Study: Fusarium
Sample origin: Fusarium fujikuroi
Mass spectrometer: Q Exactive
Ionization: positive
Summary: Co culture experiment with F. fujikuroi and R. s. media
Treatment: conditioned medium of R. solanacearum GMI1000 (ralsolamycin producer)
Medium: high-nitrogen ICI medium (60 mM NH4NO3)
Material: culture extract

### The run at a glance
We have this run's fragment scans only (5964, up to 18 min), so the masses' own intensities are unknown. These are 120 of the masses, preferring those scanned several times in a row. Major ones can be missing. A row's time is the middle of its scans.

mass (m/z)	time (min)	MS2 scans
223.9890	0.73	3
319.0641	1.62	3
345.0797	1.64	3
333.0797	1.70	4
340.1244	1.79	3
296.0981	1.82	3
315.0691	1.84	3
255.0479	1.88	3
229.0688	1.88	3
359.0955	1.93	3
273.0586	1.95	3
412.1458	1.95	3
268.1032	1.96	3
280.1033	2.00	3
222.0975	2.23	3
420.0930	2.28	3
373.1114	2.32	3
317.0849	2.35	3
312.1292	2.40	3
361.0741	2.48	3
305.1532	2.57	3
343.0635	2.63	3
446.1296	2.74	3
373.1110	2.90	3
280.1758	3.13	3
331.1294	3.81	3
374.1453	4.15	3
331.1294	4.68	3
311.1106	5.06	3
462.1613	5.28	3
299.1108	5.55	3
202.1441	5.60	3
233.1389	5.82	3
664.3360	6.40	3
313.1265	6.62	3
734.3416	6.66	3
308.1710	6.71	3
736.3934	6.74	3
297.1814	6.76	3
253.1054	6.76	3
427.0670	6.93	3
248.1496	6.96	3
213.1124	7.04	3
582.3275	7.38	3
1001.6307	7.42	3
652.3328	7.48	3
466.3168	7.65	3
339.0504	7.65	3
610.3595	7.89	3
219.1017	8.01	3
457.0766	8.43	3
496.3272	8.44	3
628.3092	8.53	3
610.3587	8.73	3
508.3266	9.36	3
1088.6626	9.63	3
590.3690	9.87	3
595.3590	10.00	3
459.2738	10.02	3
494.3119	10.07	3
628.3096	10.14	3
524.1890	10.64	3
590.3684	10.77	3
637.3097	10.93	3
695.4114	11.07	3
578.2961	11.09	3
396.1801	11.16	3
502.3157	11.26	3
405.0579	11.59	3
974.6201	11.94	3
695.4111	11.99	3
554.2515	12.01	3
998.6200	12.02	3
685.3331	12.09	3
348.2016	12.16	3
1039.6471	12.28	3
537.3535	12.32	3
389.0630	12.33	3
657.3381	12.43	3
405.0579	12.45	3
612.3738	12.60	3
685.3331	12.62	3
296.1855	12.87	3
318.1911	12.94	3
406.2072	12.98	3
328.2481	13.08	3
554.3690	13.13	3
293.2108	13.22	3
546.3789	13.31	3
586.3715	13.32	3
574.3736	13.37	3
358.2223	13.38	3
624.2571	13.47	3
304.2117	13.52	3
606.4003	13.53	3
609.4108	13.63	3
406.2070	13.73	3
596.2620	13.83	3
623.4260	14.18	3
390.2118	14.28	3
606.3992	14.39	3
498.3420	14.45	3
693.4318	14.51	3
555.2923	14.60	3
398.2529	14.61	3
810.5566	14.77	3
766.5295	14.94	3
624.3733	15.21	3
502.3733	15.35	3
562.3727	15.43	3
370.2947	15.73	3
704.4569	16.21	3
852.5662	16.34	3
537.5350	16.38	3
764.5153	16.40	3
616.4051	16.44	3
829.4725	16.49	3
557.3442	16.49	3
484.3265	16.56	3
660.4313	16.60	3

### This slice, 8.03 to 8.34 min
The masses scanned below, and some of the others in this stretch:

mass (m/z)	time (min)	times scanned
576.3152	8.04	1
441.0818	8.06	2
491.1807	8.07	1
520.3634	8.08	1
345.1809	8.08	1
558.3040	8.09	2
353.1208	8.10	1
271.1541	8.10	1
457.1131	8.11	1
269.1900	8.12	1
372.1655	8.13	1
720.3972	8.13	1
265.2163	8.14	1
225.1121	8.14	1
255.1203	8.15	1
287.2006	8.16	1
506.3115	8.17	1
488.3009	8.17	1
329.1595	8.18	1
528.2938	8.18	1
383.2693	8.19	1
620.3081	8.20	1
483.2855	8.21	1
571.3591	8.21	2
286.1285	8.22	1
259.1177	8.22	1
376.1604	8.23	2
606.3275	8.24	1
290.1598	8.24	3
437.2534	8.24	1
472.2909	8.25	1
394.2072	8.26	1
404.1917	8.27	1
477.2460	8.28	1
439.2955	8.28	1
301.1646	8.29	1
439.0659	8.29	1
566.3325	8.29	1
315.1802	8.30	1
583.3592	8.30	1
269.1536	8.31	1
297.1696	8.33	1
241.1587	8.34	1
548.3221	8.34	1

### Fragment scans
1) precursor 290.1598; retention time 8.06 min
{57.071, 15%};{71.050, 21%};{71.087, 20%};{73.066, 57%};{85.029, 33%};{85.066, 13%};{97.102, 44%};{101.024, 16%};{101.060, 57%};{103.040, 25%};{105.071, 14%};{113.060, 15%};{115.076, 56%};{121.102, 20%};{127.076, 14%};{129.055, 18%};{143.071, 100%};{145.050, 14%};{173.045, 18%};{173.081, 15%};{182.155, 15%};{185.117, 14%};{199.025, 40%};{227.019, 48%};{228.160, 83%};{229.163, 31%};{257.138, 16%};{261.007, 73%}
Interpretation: Tentative composition C13H24NO6+.
Assigned peaks: m/z 228.160 C12H22NO3+; m/z 185.117 C10H17O3+; m/z 182.155 C11H20NO+; m/z 173.081 C8H13O4+; m/z 173.045 C7H9O5+; m/z 145.050 C6H9O4+; m/z 129.055 C6H9O3+; m/z 127.076 C7H11O2+; m/z 121.102 C9H13+; m/z 115.076 C6H11O2+; m/z 113.060 C6H9O2+; m/z 105.071 C8H9+; m/z 103.040 C4H7O3+; m/z 101.060 C5H9O2+; m/z 101.024 C4H5O3+; m/z 97.102 C7H13+; m/z 85.066 C5H9O+; m/z 85.029 C4H5O2+; m/z 73.066 C4H9O+; m/z 71.087 C5H11+; m/z 71.050 C4H7O+; m/z 57.071 C4H9+

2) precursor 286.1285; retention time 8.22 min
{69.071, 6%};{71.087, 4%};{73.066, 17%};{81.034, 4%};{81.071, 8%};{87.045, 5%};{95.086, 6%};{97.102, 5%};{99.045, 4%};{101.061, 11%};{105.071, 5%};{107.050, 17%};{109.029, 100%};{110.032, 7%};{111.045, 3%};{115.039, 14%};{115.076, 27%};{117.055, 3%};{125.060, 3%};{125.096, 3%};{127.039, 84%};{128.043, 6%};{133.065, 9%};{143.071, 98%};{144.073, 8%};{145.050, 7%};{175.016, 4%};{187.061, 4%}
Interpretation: C13H20NO6+; most likely C13H16O6 as [M+NH4]+. No structure assigned.
Assigned peaks: m/z 145.050 C6H9O4+; m/z 133.065 C9H9O+; m/z 127.039 C6H7O3+; m/z 115.076 C6H11O2+; m/z 115.039 C5H7O3+; m/z 109.029 C6H5O2+; m/z 107.050 C7H7O+; m/z 105.071 C8H9+; m/z 101.061 C5H9O2+; m/z 97.102 C7H13+; m/z 95.086 C7H11+; m/z 87.045 C4H7O2+; m/z 81.071 C6H9+; m/z 81.034 C5H5O+; m/z 73.066 C4H9O+; m/z 69.071 C5H9+

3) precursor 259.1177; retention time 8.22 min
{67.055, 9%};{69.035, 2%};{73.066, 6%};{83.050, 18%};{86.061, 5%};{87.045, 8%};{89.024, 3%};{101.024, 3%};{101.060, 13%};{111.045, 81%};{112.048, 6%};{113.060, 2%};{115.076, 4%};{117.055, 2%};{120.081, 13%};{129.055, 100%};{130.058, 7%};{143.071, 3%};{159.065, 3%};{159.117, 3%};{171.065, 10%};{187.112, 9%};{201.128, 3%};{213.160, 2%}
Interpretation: Candidate ion formulas, none certain: C12H19O6+ 0.72. If right, neutral C12H18O6, [M+H]+. If C12H19O6+: fragments: 171.065 C8H11O4+, 129.055 C6H9O3+, 111.045 C6H7O2+, 101.060 C5H9O2+, 87.045 C4H7O2+, 83.050 C5H7O+, 73.066 C4H9O+, 67.055 C5H7+. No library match.

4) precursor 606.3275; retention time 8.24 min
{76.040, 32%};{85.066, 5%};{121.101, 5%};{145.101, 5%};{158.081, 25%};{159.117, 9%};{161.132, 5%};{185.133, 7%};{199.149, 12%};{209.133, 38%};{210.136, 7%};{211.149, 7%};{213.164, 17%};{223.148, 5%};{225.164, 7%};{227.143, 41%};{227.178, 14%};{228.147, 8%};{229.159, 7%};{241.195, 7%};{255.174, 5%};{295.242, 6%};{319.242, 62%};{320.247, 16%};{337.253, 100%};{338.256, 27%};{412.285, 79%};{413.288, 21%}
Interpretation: Tentative composition C32H48NO10+.
Assigned peaks: m/z 412.285 C26H38NO3+; m/z 337.253 C24H33O+; m/z 319.242 C24H31+; m/z 295.242 C22H31+; m/z 255.174 C18H23O+; m/z 241.195 C18H25+; m/z 229.159 C16H21O+; m/z 227.143 C16H19O+; m/z 225.164 C17H21+; m/z 223.148 C17H19+; m/z 213.164 C16H21+; m/z 211.149 C16H19+; m/z 209.133 C16H17+; m/z 199.149 C15H19+; m/z 185.133 C14H17+; m/z 161.132 C12H17+; m/z 159.117 C12H15+; m/z 158.081 C7H12NO3+; m/z 145.101 C11H13+; m/z 121.101 C9H13+; m/z 85.066 C5H9O+; m/z 76.040 C2H6NO2+

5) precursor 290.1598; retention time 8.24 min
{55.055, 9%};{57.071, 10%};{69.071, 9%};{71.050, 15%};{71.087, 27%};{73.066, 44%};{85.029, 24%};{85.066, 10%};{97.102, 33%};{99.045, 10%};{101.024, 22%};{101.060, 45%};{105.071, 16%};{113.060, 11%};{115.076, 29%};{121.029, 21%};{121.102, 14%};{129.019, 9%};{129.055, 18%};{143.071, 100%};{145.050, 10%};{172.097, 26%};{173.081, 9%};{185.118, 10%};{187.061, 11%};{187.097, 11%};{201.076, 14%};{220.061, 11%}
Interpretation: The ion is C13H24NO6+.
Assigned peaks: m/z 201.076 C9H13O5+; m/z 187.097 C9H15O4+; m/z 187.061 C8H11O5+; m/z 185.118 C10H17O3+; m/z 173.081 C8H13O4+; m/z 172.097 C8H14NO3+; m/z 145.050 C6H9O4+; m/z 129.055 C6H9O3+; m/z 129.019 C5H5O4+; m/z 121.102 C9H13+; m/z 121.029 C7H5O2+; m/z 115.076 C6H11O2+; m/z 113.060 C6H9O2+; m/z 105.071 C8H9+; m/z 101.060 C5H9O2+; m/z 101.024 C4H5O3+; m/z 99.045 C5H7O2+; m/z 97.102 C7H13+; m/z 85.066 C5H9O+; m/z 85.029 C4H5O2+; m/z 73.066 C4H9O+; m/z 71.087 C5H11+; m/z 71.050 C4H7O+; m/z 69.071 C5H9+; m/z 57.071 C4H9+; m/z 55.055 C4H7+

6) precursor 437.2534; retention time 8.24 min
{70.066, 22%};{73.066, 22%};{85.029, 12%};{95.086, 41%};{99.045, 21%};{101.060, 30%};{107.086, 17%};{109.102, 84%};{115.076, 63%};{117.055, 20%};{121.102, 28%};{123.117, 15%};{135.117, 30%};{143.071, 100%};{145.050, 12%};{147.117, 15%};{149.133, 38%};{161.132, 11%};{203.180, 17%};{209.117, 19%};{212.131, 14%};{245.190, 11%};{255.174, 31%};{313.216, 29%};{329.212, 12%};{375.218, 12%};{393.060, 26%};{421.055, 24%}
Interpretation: Low-mass fragments fit 161.132 C12H17+, 149.133 C11H17+, 147.117 C11H15+, 135.117 C10H15+, 123.117 C9H15+, 121.102 C9H13+, 117.055 C5H9O3+, 115.076 C6H11O2+, 109.102 C8H13+, 107.086 C8H11+, 101.060 C5H9O2+, 99.045 C5H7O2+, 95.086 C7H11+, 85.029 C4H5O2+. No formula scored well. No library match.

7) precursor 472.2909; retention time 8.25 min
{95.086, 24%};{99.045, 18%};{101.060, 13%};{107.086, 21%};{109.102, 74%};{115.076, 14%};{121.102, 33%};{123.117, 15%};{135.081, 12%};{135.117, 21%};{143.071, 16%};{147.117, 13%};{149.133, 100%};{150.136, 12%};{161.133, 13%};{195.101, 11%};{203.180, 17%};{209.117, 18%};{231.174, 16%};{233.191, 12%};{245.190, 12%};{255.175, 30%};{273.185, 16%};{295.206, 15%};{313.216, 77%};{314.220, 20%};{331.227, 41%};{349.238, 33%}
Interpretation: Low-mass fragments fit 161.133 C12H17+, 149.133 C11H17+, 147.117 C11H15+, 135.117 C10H15+, 135.081 C9H11O+, 123.117 C9H15+, 121.102 C9H13+, 115.076 C6H11O2+, 109.102 C8H13+, 107.086 C8H11+, 101.060 C5H9O2+, 99.045 C5H7O2+, 95.086 C7H11+. No formula scored well. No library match.

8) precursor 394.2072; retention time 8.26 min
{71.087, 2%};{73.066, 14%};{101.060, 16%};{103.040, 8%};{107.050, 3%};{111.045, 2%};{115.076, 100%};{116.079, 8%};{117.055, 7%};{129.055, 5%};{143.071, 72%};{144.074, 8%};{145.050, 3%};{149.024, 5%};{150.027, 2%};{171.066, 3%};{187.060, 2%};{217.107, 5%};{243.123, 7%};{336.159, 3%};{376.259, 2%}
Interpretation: Tentative composition C17H32NO9+.
Assigned peaks: m/z 243.123 C12H19O5+; m/z 217.107 C10H17O5+; m/z 149.024 C8H5O3+; m/z 129.055 C6H9O3+; m/z 117.055 C5H9O3+; m/z 115.076 C6H11O2+; m/z 103.040 C4H7O3+; m/z 101.060 C5H9O2+; m/z 73.066 C4H9O+

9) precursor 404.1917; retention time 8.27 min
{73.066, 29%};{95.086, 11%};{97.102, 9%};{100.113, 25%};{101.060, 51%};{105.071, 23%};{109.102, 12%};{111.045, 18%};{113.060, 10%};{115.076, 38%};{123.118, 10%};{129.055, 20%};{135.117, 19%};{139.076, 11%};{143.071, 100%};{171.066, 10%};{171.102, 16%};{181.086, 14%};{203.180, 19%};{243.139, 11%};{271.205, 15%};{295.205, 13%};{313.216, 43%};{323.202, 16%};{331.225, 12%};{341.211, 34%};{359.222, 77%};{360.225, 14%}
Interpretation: Low-mass fragments fit 135.117 C10H15+, 129.055 C6H9O3+, 123.118 C9H15+, 115.076 C6H11O2+, 113.060 C6H9O2+, 111.045 C6H7O2+, 109.102 C8H13+, 105.071 C8H9+, 101.060 C5H9O2+, 100.113 C6H14N+, 97.102 C7H13+, 95.086 C7H11+. No formula scored well. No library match.

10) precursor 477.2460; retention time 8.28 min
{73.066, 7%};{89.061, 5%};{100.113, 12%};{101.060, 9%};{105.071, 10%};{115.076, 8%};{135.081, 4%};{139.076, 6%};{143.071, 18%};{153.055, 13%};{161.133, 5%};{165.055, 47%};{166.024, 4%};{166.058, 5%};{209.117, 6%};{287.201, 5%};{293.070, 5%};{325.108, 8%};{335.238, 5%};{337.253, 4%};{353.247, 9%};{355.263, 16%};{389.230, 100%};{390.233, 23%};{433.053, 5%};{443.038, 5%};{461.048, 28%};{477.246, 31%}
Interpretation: Low-mass fragments fit 115.076 C6H11O2+, 105.071 C8H9+, 101.060 C5H9O2+, 100.113 C6H14N+, 89.061 C4H9O2+, 73.066 C4H9O+. No formula scored well. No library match.

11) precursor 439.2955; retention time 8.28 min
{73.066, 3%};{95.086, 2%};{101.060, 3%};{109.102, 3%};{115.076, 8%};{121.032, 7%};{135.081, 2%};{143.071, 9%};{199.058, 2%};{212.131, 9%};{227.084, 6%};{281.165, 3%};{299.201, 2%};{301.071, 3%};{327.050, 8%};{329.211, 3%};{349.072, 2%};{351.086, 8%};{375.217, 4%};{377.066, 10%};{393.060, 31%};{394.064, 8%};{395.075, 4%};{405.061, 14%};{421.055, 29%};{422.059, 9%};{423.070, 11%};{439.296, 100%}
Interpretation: Low-mass fragments fit 135.081 C9H11O+, 115.076 C6H11O2+, 109.102 C8H13+, 101.060 C5H9O2+, 95.086 C7H11+. No formula scored well. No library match.

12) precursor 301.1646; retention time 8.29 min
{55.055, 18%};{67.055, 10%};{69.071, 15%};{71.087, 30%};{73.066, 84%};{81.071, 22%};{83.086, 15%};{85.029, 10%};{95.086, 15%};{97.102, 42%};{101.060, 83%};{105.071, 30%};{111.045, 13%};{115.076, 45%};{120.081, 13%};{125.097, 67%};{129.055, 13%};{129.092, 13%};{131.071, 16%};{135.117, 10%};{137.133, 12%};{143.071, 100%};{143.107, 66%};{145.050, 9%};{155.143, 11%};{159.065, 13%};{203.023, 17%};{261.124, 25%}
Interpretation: Low-mass fragments fit 143.107 C8H15O2+, 137.133 C10H17+, 135.117 C10H15+, 131.071 C6H11O3+, 129.092 C7H13O2+, 129.055 C6H9O3+, 125.097 C8H13O+, 120.081 C8H10N+, 115.076 C6H11O2+, 111.045 C6H7O2+, 105.071 C8H9+, 101.060 C5H9O2+, 97.102 C7H13+, 95.086 C7H11+, 85.029 C4H5O2+, 83.086 C6H11+, 81.071 C6H9+. No formula scored well. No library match.

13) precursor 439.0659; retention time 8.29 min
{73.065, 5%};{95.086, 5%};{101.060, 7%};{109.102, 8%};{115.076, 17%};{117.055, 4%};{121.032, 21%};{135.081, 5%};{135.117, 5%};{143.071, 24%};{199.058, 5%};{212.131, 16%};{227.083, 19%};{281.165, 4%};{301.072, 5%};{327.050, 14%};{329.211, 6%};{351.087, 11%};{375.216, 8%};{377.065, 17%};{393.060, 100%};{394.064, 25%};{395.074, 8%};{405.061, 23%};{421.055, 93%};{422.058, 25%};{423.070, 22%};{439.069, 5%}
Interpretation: C22H15O10+; most likely C22H14O10 as [M+H]+. No structure assigned.
Assigned peaks: m/z 439.069 C22H15O10+ precursor; m/z 421.055 C22H13O9+; m/z 393.060 C21H13O8+; m/z 351.087 C20H15O6+; m/z 327.050 C17H11O7+

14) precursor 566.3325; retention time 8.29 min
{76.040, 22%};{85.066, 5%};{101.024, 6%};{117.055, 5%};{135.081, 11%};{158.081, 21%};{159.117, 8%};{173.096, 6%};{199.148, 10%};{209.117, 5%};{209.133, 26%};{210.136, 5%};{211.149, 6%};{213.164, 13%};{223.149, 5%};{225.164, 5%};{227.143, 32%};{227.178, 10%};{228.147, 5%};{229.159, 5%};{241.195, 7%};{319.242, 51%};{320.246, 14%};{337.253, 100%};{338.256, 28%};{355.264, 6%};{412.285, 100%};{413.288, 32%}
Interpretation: [M+H]+ of C30H47NO9, probably CC(CCC(=O)NCC(=O)O)C1CCC2C3C(O)CC4CC(OC(=O)CCC(=O)O)CCC4(C)C3CC(O)C12C. Class: Steroids and steroid derivatives.
Ranked candidates for C30H47NO9 [M+H]+: CC(CCC(=O)NCC(=O)O)C1CCC2C3C(O)CC4CC(OC(=O)CCC(=O)O)CCC4(C)C3CC(O)C12C: 71%; none of these: 29%
Assigned peaks: m/z 412.285 C26H38NO3+; m/z 355.264 C24H35O2+; m/z 337.253 C24H33O+; m/z 241.195 C18H25+; m/z 229.159 C16H21O+; m/z 227.143 C16H19O+; m/z 225.164 C17H21+; m/z 223.149 C17H19+; m/z 213.164 C16H21+; m/z 211.149 C16H19+; m/z 209.133 C16H17+; m/z 199.148 C15H19+; m/z 173.096 C12H13O+; m/z 159.117 C12H15+; m/z 158.081 C7H12NO3+ (*C(C)CCC(=O)NCC(=O)O); m/z 135.081 C9H11O+; m/z 117.055 C5H9O3+; m/z 101.024 C4H5O3+ (*C(=O)CCC(=O)O); m/z 85.066 C5H9O+; m/z 76.040 C2H6NO2+

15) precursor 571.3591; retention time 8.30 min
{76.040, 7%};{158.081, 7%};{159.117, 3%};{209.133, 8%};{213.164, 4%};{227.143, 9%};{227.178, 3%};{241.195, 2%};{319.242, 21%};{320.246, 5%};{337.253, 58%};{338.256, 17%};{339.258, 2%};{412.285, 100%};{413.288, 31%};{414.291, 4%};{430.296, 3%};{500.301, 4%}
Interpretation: Tentative composition C29H51N2O9+.

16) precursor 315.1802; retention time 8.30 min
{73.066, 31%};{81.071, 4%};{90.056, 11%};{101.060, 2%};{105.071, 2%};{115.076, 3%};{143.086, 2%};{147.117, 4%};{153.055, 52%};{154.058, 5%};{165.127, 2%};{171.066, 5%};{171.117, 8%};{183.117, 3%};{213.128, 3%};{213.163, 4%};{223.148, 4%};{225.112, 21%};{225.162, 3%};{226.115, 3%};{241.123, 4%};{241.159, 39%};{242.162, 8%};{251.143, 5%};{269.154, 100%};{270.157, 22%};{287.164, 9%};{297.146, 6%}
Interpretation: Tentative composition C16H27O6+. A better scan would help confirm this. Some main peaks are unassigned, so the spectrum may be mixed.

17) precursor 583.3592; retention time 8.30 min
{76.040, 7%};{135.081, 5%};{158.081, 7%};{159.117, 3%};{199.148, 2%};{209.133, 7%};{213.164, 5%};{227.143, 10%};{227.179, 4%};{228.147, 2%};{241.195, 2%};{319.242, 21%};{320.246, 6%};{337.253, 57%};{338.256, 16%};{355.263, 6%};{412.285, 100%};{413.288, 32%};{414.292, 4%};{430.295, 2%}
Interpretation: [M+NH4]+ of C30H47NO9; best candidate, uncertain: CC(CCC(=O)NCC(=O)O)C1CCC2C3C(O)CC4CC(OC(=O)CCC(=O)O)CCC4(C)C3CC(O)C12C. Class: Steroids and steroid derivatives.
Ranked candidates for C30H47NO9 [M+NH4]+: CC(CCC(=O)NCC(=O)O)C1CCC2C3C(O)CC4CC(OC(=O)CCC(=O)O)CCC4(C)C3CC(O)C12C: 57%; CC(CCC(=O)NCC(=O)O)C1CCC2C3C(O)CC4CC(O)CCC4(C)C3CC(OC(=O)CCC(=O)O)C12C (in silico): 3%; none of these: 40%
Assigned peaks: m/z 412.285 C23H40O6+•; m/z 355.263 C24H35O2+; m/z 319.242 C24H31+; m/z 227.143 C16H19O+; m/z 213.164 C16H21+; m/z 209.133 C16H17+; m/z 158.081 C7H12NO3+; m/z 135.081 C9H11O+; m/z 76.040 C2H6NO2+

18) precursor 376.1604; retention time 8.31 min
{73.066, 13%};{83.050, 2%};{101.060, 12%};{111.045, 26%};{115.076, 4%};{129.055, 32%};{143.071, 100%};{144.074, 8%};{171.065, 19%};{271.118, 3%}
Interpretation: Candidate ion formulas, none certain: C16H26NO9+ 0.85. If right, neutral C16H22O9, [M+NH4]+. If C16H26NO9+: assigned ions: 171.065 C8H11O4+, 129.055 C6H9O3+, 115.076 C6H11O2+, 111.045 C6H7O2+, 101.060 C5H9O2+, 73.066 C4H9O+. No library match.

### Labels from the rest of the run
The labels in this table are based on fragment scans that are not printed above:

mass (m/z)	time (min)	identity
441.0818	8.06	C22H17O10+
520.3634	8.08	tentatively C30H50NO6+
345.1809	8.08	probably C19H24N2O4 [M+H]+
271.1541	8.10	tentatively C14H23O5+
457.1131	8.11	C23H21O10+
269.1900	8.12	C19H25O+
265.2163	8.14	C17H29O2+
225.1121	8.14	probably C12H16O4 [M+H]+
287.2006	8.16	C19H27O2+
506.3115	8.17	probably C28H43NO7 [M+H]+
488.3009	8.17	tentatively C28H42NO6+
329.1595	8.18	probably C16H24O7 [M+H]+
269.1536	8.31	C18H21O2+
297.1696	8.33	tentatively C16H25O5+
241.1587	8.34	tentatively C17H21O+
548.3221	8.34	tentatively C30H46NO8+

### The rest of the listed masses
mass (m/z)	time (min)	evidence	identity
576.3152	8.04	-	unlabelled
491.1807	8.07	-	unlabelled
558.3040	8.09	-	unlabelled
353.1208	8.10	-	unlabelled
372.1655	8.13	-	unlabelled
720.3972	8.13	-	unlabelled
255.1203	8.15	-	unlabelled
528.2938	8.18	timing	probably [M+Na]+ of the molecule that gives 506.3115 (C28H43NO7)
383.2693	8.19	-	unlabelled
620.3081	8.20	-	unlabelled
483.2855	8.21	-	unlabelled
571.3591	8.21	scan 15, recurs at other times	tentatively C29H51N2O9+ (perhaps background, or a peak's tail)
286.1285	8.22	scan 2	probably C13H16O6 [M+NH4]+
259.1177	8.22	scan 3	unlabelled
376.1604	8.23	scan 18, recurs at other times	unlabelled (perhaps background, or a peak's tail)
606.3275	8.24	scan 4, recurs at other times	tentatively C32H48NO10+ (perhaps background, or a peak's tail)
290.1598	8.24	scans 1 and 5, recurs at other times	tentatively C13H24NO6+ (perhaps background, or a peak's tail)
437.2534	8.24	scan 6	unlabelled
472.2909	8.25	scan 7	unlabelled
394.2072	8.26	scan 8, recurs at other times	tentatively C17H32NO9+ (perhaps background, or a peak's tail)
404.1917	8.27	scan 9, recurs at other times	unlabelled (perhaps background, or a peak's tail)
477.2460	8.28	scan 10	unlabelled
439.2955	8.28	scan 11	unlabelled
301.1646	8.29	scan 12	unlabelled
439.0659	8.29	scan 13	probably C22H14O10 [M+H]+
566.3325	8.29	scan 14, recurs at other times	likely CC(CCC(=O)NCC(=O)O)C1CCC2C3C(O)CC4CC(OC(=O)CCC(=O)O)CCC4(C)C3CC(O)C12C, C30H47NO9 [M+H]+ (perhaps background, or a peak's tail)
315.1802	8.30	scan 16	tentatively C16H27O6+ (the spectrum may be mixed)
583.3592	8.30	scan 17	tentatively CC(CCC(=O)NCC(=O)O)C1CCC2C3C(O)CC4CC(OC(=O)CCC(=O)O)CCC4(C)C3CC(O)C12C, C30H47NO9 [M+NH4]+

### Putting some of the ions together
- At 8.17 min, 2 masses probably come from one molecule, C28H43NO7: 506.3115 [M+H]+ and 528.2938 [M+Na]+.